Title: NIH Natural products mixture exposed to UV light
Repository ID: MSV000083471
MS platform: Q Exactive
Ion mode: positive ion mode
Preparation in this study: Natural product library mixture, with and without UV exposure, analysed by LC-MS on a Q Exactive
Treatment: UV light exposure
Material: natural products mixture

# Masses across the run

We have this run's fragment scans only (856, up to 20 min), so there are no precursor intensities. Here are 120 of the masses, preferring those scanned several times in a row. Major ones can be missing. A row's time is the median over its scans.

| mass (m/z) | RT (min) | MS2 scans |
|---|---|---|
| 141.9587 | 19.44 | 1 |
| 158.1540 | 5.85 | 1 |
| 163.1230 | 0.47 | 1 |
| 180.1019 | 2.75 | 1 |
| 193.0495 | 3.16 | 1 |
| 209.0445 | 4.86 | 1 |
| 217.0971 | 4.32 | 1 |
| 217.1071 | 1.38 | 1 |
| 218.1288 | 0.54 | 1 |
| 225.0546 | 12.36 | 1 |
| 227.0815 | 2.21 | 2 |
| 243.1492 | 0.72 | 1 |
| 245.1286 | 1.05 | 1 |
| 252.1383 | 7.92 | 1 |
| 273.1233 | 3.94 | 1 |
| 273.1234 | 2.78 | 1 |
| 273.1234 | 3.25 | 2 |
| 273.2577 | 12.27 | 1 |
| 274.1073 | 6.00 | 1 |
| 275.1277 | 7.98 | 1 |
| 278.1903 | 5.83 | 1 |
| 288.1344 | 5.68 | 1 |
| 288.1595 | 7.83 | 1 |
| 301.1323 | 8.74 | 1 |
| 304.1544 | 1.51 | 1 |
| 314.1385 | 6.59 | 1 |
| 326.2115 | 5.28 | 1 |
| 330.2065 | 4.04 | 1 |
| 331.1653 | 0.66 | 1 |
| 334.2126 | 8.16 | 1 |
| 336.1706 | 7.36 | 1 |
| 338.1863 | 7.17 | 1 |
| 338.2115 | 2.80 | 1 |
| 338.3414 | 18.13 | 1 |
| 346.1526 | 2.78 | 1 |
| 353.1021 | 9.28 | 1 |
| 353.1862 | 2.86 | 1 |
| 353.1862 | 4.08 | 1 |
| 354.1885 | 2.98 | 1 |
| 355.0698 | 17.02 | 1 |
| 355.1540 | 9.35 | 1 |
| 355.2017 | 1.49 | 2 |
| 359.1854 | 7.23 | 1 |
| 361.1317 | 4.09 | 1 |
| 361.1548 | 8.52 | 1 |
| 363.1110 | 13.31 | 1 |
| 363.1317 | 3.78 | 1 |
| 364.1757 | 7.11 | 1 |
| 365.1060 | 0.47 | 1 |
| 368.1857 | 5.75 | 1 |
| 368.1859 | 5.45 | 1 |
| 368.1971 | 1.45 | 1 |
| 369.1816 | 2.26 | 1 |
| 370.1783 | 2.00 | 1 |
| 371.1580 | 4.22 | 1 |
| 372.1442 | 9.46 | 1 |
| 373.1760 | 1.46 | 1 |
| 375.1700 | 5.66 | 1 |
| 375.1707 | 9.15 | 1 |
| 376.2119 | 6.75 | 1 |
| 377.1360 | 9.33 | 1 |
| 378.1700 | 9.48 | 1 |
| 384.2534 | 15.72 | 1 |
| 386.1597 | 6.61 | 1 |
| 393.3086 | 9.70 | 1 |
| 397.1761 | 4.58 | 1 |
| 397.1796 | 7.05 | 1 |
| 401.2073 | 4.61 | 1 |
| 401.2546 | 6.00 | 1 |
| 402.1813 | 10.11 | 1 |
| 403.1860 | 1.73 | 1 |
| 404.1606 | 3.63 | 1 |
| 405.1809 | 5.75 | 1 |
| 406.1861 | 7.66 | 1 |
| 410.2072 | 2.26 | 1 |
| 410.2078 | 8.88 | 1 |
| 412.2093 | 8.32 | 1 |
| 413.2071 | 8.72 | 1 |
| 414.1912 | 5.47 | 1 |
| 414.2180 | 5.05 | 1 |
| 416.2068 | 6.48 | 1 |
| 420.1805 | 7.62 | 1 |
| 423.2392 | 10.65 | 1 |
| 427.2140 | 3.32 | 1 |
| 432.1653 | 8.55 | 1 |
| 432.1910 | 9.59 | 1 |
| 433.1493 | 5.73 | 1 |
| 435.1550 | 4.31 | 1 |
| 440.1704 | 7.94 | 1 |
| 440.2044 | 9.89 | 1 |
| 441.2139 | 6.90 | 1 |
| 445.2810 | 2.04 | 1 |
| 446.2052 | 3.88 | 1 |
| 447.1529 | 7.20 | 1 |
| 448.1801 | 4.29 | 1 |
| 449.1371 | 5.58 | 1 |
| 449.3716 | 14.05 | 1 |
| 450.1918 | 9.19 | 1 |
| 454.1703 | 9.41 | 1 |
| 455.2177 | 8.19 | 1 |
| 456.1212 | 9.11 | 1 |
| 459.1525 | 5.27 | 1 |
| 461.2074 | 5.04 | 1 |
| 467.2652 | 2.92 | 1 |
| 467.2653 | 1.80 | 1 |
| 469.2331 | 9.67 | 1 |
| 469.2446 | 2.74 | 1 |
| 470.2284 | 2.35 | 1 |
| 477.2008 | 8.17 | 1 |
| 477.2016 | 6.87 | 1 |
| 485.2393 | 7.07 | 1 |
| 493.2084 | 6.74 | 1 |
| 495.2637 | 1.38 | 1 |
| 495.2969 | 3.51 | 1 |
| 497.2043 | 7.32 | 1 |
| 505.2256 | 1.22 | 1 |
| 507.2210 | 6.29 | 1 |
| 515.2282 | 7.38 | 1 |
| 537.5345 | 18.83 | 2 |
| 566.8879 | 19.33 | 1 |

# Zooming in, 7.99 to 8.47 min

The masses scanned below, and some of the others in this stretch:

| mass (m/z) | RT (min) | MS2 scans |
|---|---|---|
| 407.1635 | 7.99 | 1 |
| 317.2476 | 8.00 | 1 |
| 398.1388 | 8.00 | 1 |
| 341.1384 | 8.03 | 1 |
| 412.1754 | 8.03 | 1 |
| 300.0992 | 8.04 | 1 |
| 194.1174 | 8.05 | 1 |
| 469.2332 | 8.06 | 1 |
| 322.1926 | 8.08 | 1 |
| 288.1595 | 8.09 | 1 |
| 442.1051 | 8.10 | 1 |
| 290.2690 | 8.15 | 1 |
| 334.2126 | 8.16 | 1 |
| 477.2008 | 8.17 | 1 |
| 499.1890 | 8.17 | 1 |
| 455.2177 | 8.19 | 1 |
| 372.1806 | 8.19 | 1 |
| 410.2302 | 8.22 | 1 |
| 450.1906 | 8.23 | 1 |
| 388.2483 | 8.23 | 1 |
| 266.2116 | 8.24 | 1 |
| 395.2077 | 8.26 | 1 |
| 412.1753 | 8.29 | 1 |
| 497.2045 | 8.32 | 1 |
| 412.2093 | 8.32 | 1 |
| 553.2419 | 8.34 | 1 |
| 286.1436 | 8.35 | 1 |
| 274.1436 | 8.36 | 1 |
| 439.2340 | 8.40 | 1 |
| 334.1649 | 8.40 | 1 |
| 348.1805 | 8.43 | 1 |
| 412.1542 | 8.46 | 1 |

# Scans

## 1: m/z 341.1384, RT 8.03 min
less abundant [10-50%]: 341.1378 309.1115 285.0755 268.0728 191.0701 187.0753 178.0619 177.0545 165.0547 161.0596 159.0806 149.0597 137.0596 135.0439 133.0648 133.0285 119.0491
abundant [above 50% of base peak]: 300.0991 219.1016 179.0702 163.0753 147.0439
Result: The ion is C20H21O5+.
Assigned peaks:
- 119.0491: C8H7O+
- 133.0285: C8H5O2+
- 133.0648: C9H9O+
- 135.0439: C8H7O2+
- 137.0596: C8H9O2+
- 147.0439: C9H7O2+
- 149.0597: C9H9O2+
- 159.0806: C11H11O+
- 161.0596: C10H9O2+
- 163.0753: C10H11O2+
- 165.0547: C9H9O3+
- 177.0545: C10H9O3+
- 178.0619: C10H10O3+•
- 179.0702: C10H11O3+
- 187.0753: C12H11O2+
- 191.0701: C11H11O3+
- 219.1016: C13H15O3+
- 268.0728: C16H12O4+•
- 285.0755: C16H13O5+
- 300.0991: C17H16O5+•
- 309.1115: C19H17O4+
- 341.1378: C20H21O5+ precursor

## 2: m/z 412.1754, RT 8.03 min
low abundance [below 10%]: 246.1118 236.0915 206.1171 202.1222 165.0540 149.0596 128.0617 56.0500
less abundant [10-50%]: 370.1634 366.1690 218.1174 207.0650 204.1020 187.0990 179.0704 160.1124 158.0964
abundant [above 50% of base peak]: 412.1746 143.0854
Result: Likely formula C23H25NO6 ([M+H]+, ion C23H26NO6+). Likely class: Piperidines.
Structure candidates for C23H25NO6 [M+H]+, most likely first:
- COc1cc(C(C)=O)ccc1OCC(=O)N1CCC(C(=O)O)(c2ccccc2)CC1 (in silico): 0.20
- something else: 0.80
Assigned peaks:
- 56.0500: C3H6N+
- 143.0854: C11H11+
- 158.0964: C11H12N+
- 160.1124: C11H14N+
- 179.0704: C10H11O3+
- 187.0990: C12H13NO+•
- 202.1222: C13H16NO+
- 204.1020: C12H14NO2+
- 206.1171: C12H16NO2+
- 207.0650: C11H11O4+
- 218.1174: C13H16NO2+
- 236.0915: C12H14NO4+
- 246.1118: C14H16NO3+
- 366.1690: C22H24NO4+
- 412.1746: C23H26NO6+ precursor

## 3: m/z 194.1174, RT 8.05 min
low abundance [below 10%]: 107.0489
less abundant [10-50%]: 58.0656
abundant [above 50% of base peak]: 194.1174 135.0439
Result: [M]+ of C11H16NO2; a weak lead is (4-carboxyphenyl)methyl-trimethylazanium, C[N+](C)(C)Cc1ccc(C(=O)O)cc1 or something close to it.
Structure candidates for C11H16NO2 [M]+, most likely first:
- (4-carboxyphenyl)methyl-trimethylazanium, C[N+](C)(C)Cc1ccc(C(=O)O)cc1: 0.39
- (3-carboxyphenyl)methyl-trimethylazanium, C[N+](C)(C)Cc1cccc(C(=O)O)c1: 0.06
- something else: 0.55
Assigned peaks:
- 58.0656: C3H8N+
- 107.0489: C7H7O+
- 135.0439: C8H7O2+

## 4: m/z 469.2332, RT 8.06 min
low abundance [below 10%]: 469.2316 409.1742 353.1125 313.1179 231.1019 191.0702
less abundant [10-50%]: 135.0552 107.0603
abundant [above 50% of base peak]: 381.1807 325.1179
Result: Likely formula C26H32N2O6 ([M+H]+, ion C26H33N2O6+).
Assigned peaks:
- 107.0603: C6H7N2+
- 135.0552: C7H7N2O+
- 191.0702: C11H11O3+
- 325.1179: C18H17N2O4+
- 353.1125: C19H17N2O5+
- 381.1807: C22H25N2O4+
- 469.2316: C26H33N2O6+ precursor

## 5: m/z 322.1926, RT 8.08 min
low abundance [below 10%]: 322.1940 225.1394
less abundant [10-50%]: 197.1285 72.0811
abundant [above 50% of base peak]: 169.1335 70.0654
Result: Small ions: 169.1335 C9H17N2O+, 72.0811 C4H10N+, 70.0654 C4H8N+. Commonly read as 70.0654 (proline immonium), though other structures fit. Formula: undetermined. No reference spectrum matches.

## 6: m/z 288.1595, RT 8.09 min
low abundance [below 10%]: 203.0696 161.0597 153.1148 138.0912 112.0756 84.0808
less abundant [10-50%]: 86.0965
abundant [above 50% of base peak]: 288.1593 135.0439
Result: Putatively Piperanine (C17H21NO3, [M+H]+): O=C(C=CCCc1ccc2c(c1)OCO2)N1CCCCC1 Isomers are not excluded. Compound class: Organoheterocyclic compounds / Benzodioxoles.
Assigned peaks:
- 84.0808: C5H10N+ tetrahydropyridinium (piperidine type)
- 86.0965: C5H12N+ (piece *N1CCCCC1)
- 112.0756: C6H10NO+ (piece *C(=O)N1CCCCC1)
- 135.0439: C8H7O2+ methylenedioxybenzyl or methoxybenzoyl
- 138.0912: C8H12NO+ (piece *C=CC(=O)N1CCCCC1)
- 161.0597: C10H9O2+
- 203.0696: C12H11O3+ (piece *C(=O)C=CCCc1ccc2c(c1)OCO2)
- 288.1593: C17H22NO3+ precursor

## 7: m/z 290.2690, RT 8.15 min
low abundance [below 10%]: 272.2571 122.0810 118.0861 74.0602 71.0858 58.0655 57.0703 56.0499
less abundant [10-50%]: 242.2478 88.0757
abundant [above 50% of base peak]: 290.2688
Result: Likely formula C16H35NO3 ([M+H]+, ion C16H36NO3+). Likely class: Organonitrogen compounds.
Structure candidates for C16H35NO3 [M+H]+, most likely first:
- N,N-bis(2-hydroxyethyl)dodecan-1-amine oxide, CCCCCCCCCCCC[N+]([O-])(CCO)CCO: 0.49
- something else: 0.51
Assigned peaks:
- 56.0499: C3H6N+
- 57.0703: C4H9+
- 58.0655: C3H8N+
- 71.0858: C5H11+
- 74.0602: C3H8NO+
- 88.0757: C4H10NO+
- 118.0861: C5H12NO2+
- 122.0810: C4H12NO3+
- 242.2478: C15H32NO+
- 290.2688: C16H36NO3+ precursor

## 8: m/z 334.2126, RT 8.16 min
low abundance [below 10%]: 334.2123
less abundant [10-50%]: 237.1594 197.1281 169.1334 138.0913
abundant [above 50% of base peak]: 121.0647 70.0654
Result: Likely formula C18H27N3O3 ([M+H]+, ion C18H28N3O3+). Likely class: Carboxylic acids and derivatives.
Structure candidates for C18H27N3O3 [M+H]+, most likely first:
- COc1ccccc1CNC(=O)C(NC(=O)C1CCCN1)C(C)C (in silico): 0.15
- something else: 0.85
Assigned peaks:
- 70.0654: C4H8N+
- 121.0647: C8H9O+
- 138.0913: C8H12NO+
- 169.1334: C9H17N2O+
- 197.1281: C10H17N2O2+
- 237.1594: C13H21N2O2+
- 334.2123: C18H28N3O3+ precursor

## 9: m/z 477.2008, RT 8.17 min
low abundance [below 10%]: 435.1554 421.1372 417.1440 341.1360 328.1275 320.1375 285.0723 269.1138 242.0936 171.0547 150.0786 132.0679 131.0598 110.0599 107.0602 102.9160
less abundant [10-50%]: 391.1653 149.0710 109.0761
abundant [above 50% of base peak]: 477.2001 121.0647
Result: The ion is C25H30N2NaO6+. This ion alone may not settle the call.
Assigned peaks:
- 107.0602: C6H7N2+
- 109.0761: C6H9N2+
- 110.0599: C6H8NO+
- 121.0647: C8H9O+
- 131.0598: C8H7N2+
- 149.0710: C8H9N2O+
- 242.0936: C16H13NNa+
- 391.1653: C23H23N2O4+
- 477.2001: C25H30N2NaO6+ precursor

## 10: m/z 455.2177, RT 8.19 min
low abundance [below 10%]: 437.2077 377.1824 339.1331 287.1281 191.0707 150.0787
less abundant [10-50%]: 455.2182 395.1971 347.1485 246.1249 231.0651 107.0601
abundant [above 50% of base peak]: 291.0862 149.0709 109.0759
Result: The ion is C25H31N2O6+.
Assigned peaks:
- 107.0601: C6H7N2+
- 109.0759: C6H9N2+
- 149.0709: C8H9N2O+
- 231.0651: C13H11O4+
- 246.1249: C15H18O3+•
- 287.1281: C17H19O4+
- 291.0862: C15H15O6+
- 339.1331: C19H19N2O4+
- 347.1485: C19H23O6+
- 395.1971: C23H27N2O4+
- 455.2182: C25H31N2O6+ precursor

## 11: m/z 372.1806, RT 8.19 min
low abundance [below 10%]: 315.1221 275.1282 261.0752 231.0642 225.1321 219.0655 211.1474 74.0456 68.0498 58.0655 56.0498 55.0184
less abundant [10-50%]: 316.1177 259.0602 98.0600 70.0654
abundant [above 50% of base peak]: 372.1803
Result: [M+H]+ of C21H25NO5: Cc1c(C)c2c(OCC(=O)NC3CC3)cc3c(c2oc1=O)CCC(C)(C)O3, or an isomer much like it. Likely class: Coumarins and derivatives.
Structure candidates for C21H25NO5 [M+H]+, most likely first:
- Cc1c(C)c2c(OCC(=O)NC3CC3)cc3c(c2oc1=O)CCC(C)(C)O3: 0.30
- CCc1cc(=O)oc2c3c(cc(OCC(=O)NC4CC4)c12)OC(C)(C)CC3: 0.08
- something else: 0.62
Assigned peaks:
- 55.0184: C3H3O+
- 56.0498: C3H6N+
- 58.0655: C3H8N+
- 68.0498: C4H6N+
- 70.0654: C4H8N+
- 98.0600: C5H8NO+
- 219.0655: C12H11O4+
- 231.0642: C13H11O4+
- 259.0602: C14H11O5+
- 261.0752: C14H13O5+
- 275.1282: C16H19O4+
- 315.1221: C18H19O5+
- 316.1177: C17H18NO5+
- 372.1803: C21H26NO5+ precursor

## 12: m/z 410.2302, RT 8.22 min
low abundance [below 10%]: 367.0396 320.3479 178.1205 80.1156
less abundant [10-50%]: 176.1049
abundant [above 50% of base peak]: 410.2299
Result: Likely formula C23H33NO4 ([M+Na]+, ion C23H33NNaO4+). This ion alone may not settle the call.
Assigned peaks:
- 176.1049: C9H15NNaO+
- 178.1205: C9H17NNaO+
- 410.2299: C23H33NNaO4+ precursor

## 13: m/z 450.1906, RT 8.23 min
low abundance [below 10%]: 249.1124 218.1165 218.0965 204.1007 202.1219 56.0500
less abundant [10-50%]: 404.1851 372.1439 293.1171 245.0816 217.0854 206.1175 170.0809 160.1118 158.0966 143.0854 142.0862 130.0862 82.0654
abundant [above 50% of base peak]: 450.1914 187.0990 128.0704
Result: Likely formula C26H27NO6 ([M+H]+, ion C26H28NO6+).
Structure candidates for C26H27NO6 [M+H]+, most likely first:
- Cc1c(Cc2ccccc2)c(=O)oc2c(C)c(OCC(=O)N3CCC(C(=O)O)CC3)ccc12: 0.10
- something else: 0.90
Assigned peaks:
- 56.0500: C3H6N+
- 82.0654: C5H8N+
- 128.0704: C6H10NO2+
- 130.0862: C6H12NO2+
- 142.0862: C7H12NO2+
- 143.0854: C11H11+
- 158.0966: C11H12N+
- 160.1118: C11H14N+
- 170.0809: C8H12NO3+
- 187.0990: C12H13NO+•
- 202.1219: C13H16NO+
- 206.1175: C12H16NO2+
- 217.0854: C13H13O3+
- 218.0965: C16H12N+
- 218.1165: C13H16NO2+
- 245.0816: C14H13O4+
- 249.1124: C14H17O4+
- 293.1171: C19H17O3+
- 372.1439: C20H22NO6+
- 404.1851: C25H26NO4+
- 450.1914: C26H28NO6+ precursor

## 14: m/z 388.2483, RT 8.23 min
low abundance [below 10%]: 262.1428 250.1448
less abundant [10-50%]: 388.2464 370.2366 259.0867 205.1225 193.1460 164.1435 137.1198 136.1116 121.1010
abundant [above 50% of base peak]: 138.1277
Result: Elutes with scan 12, and together they fit one molecule, C23H33NO4, as [M+Na]+ there and [M+H]+ here. So this ion is probably C23H34NO4+.
Assigned peaks:
- 121.1010: C9H13+
- 136.1116: C9H14N+
- 138.1277: C9H16N+
- 164.1435: C11H18N+
- 193.1460: C12H19NO+•
- 205.1225: C13H17O2+
- 262.1428: C15H20NO3+
- 370.2366: C23H32NO3+
- 388.2464: C23H34NO4+ precursor

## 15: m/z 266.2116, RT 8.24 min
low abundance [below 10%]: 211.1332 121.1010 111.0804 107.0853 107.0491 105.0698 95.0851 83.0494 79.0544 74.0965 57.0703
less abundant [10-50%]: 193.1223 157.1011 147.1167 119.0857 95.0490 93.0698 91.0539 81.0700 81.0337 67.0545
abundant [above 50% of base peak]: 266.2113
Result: Likely formula C16H27NO2 ([M+H]+, ion C16H28NO2+).
Assigned peaks:
- 57.0703: C4H9+
- 67.0545: C5H7+
- 74.0965: C4H12N+
- 79.0544: C6H7+
- 81.0337: C5H5O+
- 81.0700: C6H9+
- 83.0494: C5H7O+
- 91.0539: C7H7+
- 93.0698: C7H9+
- 95.0490: C6H7O+
- 95.0851: C7H11+
- 105.0698: C8H9+
- 107.0491: C7H7O+
- 107.0853: C8H11+
- 111.0804: C7H11O+
- 119.0857: C9H11+
- 121.1010: C9H13+
- 147.1167: C11H15+
- 193.1223: C12H17O2+
- 266.2113: C16H28NO2+ precursor

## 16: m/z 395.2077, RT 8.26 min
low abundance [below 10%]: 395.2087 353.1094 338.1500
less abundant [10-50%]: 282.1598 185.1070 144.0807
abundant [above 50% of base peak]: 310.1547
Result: [M+H]+ of C22H26N4O3; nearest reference CC(C)C(C(=O)NC1CC1)N1C(=O)N2CCc3c([nH]c4ccccc34)C2(C)C1=O, or a close isomer. (Organic acids and derivatives > Carboxylic acids and derivatives).
Assigned peaks:
- 144.0807: C10H10N+
- 185.1070: C12H13N2+
- 282.1598: C17H20N3O+
- 310.1547: C18H20N3O2+
- 395.2087: C22H27N4O3+ precursor

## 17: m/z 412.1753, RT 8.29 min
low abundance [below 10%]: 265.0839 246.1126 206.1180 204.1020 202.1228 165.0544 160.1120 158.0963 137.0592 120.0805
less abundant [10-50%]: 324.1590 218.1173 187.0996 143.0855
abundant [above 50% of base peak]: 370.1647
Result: Best ion formula, uncertain: C23H26NO6+.
Assigned peaks:
- 120.0805: C8H10N+
- 137.0592: C8H9O2+
- 143.0855: C11H11+
- 160.1120: C11H14N+
- 165.0544: C9H9O3+
- 187.0996: C12H13NO+•
- 204.1020: C12H14NO2+
- 218.1173: C13H16NO2+
- 324.1590: C20H22NO3+
- 370.1647: C21H24NO5+

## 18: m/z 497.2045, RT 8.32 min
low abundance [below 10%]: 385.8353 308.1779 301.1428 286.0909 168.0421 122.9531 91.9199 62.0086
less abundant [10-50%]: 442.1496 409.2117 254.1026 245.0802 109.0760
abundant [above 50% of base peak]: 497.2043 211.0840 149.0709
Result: Small ions: 109.0760 C6H9N2+. Formula candidates: C28H30N2NaO5+ 0.09. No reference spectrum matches.

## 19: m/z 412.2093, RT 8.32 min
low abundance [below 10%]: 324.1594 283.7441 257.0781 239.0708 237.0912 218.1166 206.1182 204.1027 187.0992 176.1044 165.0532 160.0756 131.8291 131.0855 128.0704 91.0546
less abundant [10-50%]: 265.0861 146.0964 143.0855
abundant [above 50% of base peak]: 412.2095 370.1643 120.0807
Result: Small ions: 146.0964 C10H12N+, 143.0855 C11H11+, 131.0855 C10H11+, 128.0704 C6H10NO2+, 120.0807 C8H10N+. Commonly read as 120.0807 (phenylalanine immonium), though other structures fit. Formula: undetermined. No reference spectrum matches.

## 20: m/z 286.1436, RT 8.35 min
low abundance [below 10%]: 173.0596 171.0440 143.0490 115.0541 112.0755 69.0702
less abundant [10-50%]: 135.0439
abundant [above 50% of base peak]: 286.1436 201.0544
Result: [M+H]+, C17H19NO3, O=C(C=CC=Cc1ccc2c(c1)OCO2)N1CCCCC1, Piperine [level 2]. Compound class: Alkaloids and derivatives.
Assigned peaks:
- 69.0702: C5H9+
- 112.0755: C6H10NO+ (piece *C(=O)N1CCCCC1)
- 115.0541: C9H7+
- 135.0439: C8H7O2+
- 143.0490: C10H7O+
- 171.0440: C11H7O2+
- 173.0596: C11H9O2+ (piece *C=CC=Cc1ccc2c(c1)OCO2)
- 201.0544: C12H9O3+ (piece *C(=O)C=CC=Cc1ccc2c(c1)OCO2)
- 286.1436: C17H20NO3+ precursor

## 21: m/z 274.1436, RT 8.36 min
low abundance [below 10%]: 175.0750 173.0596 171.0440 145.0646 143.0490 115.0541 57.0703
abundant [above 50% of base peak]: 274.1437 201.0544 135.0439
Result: Putatively Piperlonguminine (C16H19NO3, [M+H]+): CC(C)CNC(=O)C=CC=Cc1ccc2c(c1)OCO2. Belongs to Organoheterocyclic compounds > Benzodioxoles.
Assigned peaks:
- 57.0703: C4H9+ (piece *CC(C)C)
- 115.0541: C9H7+
- 135.0439: C8H7O2+
- 143.0490: C10H7O+
- 145.0646: C10H9O+
- 171.0440: C11H7O2+
- 173.0596: C11H9O2+ (piece *C=CC=Cc1ccc2c(c1)OCO2)
- 175.0750: C11H11O2+ (piece *C=CC=Cc1ccc2c(c1)OCO2)
- 201.0544: C12H9O3+ (piece *C(=O)C=CC=Cc1ccc2c(c1)OCO2)
- 274.1437: C16H20NO3+ precursor

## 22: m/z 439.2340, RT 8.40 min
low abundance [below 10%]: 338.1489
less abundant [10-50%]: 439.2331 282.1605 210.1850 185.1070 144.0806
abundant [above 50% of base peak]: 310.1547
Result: [M+H]+ of C24H30N4O4: CC(C)C(C(=O)NCC1CCCO1)N1C(=O)N2CCc3c([nH]c4ccccc34)C2(C)C1=O, or an isomer much like it. Likely class: Carboxylic acids and derivatives.
Assigned peaks:
- 144.0806: C10H10N+
- 185.1070: C12H13N2+
- 210.1850: C13H24NO+
- 282.1605: C17H20N3O+
- 310.1547: C18H20N3O2+
- 439.2331: C24H31N4O4+ precursor

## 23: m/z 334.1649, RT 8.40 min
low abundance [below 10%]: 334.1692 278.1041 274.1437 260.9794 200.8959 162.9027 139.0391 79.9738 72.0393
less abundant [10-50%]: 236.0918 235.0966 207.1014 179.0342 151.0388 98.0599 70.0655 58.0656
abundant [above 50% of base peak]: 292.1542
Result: Likely formula C18H23NO5 ([M+H]+, ion C18H24NO5+).
Assigned peaks:
- 58.0656: C3H8N+
- 70.0655: C4H8N+
- 98.0599: C5H8NO+
- 139.0391: C7H7O3+
- 151.0388: C8H7O3+
- 179.0342: C9H7O4+
- 207.1014: C12H15O3+
- 235.0966: C13H15O4+
- 236.0918: C12H14NO4+
- 274.1437: C16H20NO3+
- 292.1542: C16H22NO4+

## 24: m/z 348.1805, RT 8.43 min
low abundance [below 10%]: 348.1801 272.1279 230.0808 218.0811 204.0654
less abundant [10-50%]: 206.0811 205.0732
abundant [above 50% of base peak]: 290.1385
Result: The ion is C19H26NO5+. Likely class: Quinolines and derivatives.
Assigned peaks:
- 204.0654: C11H10NO3+
- 205.0732: C11H11NO3+•
- 206.0811: C11H12NO3+
- 272.1279: C16H18NO3+
- 290.1385: C16H20NO4+
- 348.1801: C19H26NO5+ precursor

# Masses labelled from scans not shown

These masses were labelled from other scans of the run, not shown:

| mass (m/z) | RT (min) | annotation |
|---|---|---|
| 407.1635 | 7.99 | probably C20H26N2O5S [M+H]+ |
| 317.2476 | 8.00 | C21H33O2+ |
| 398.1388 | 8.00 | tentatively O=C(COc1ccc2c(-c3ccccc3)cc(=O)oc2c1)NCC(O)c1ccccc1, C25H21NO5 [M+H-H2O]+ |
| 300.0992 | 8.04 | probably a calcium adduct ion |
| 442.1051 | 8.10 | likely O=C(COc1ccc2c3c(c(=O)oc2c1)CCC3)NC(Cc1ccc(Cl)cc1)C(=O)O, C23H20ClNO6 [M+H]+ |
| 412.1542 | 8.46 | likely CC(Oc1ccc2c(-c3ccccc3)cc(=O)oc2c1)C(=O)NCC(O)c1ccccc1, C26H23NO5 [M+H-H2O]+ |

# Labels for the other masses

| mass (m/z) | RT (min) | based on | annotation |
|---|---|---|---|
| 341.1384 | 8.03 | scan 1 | C20H21O5+ |
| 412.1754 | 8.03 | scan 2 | probably C23H25NO6 [M+H]+ |
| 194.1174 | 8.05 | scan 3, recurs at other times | tentatively (4-carboxyphenyl)methyl-trimethylazanium or an isomer, C11H16NO2 [M]+, usually a lab contaminant (perhaps background, or a peak's tail) |
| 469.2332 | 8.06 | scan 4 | probably C26H32N2O6 [M+H]+ |
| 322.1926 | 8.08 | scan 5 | unassigned |
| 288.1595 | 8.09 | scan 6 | putatively Piperanine, C17H21NO3 [M+H]+ |
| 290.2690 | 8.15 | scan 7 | probably C16H35NO3 [M+H]+ |
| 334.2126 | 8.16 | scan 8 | probably C18H27N3O3 [M+H]+ |
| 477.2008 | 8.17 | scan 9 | probably C25H30N2NaO6+ |
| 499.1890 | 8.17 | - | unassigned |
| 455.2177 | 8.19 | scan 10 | C25H31N2O6+ |
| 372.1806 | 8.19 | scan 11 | Cc1c(C)c2c(OCC(=O)NC3CC3)cc3c(c2oc1=O)CCC(C)(C)O3 or an isomer, C21H25NO5 [M+H]+ |
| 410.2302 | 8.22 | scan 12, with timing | probably [M+Na]+ of the molecule that gives 388.2483 (C23H33NO4) |
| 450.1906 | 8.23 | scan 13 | probably C26H27NO6 [M+H]+ |
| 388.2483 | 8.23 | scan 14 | probably C23H33NO4 [M+H]+ |
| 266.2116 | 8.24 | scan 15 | probably C16H27NO2 [M+H]+ |
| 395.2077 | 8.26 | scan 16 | tentatively CC(C)C(C(=O)NC1CC1)N1C(=O)N2CCc3c([nH]c4ccccc34)C2(C)C1=O or an isomer, C22H26N4O3 [M+H]+ |
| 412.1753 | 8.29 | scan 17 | tentatively C23H26NO6+ |
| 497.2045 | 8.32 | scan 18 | unassigned |
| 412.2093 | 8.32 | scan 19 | unassigned |
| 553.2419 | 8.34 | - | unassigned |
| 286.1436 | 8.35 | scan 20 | putatively Piperine, C17H19NO3 [M+H]+ |
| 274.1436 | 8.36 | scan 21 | putatively Piperlonguminine, C16H19NO3 [M+H]+ |
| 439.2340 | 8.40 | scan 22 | CC(C)C(C(=O)NCC1CCCO1)N1C(=O)N2CCc3c([nH]c4ccccc34)C2(C)C1=O or an isomer, C24H30N4O4 [M+H]+ |
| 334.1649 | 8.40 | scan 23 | probably C18H23NO5 [M+H]+ |
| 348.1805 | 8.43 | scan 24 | C19H26NO5+ |

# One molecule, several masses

- At 8.23 min, 2 masses probably come from one molecule, C23H33NO4: 388.2483 [M+H]+ and 410.2302 [M+Na]+.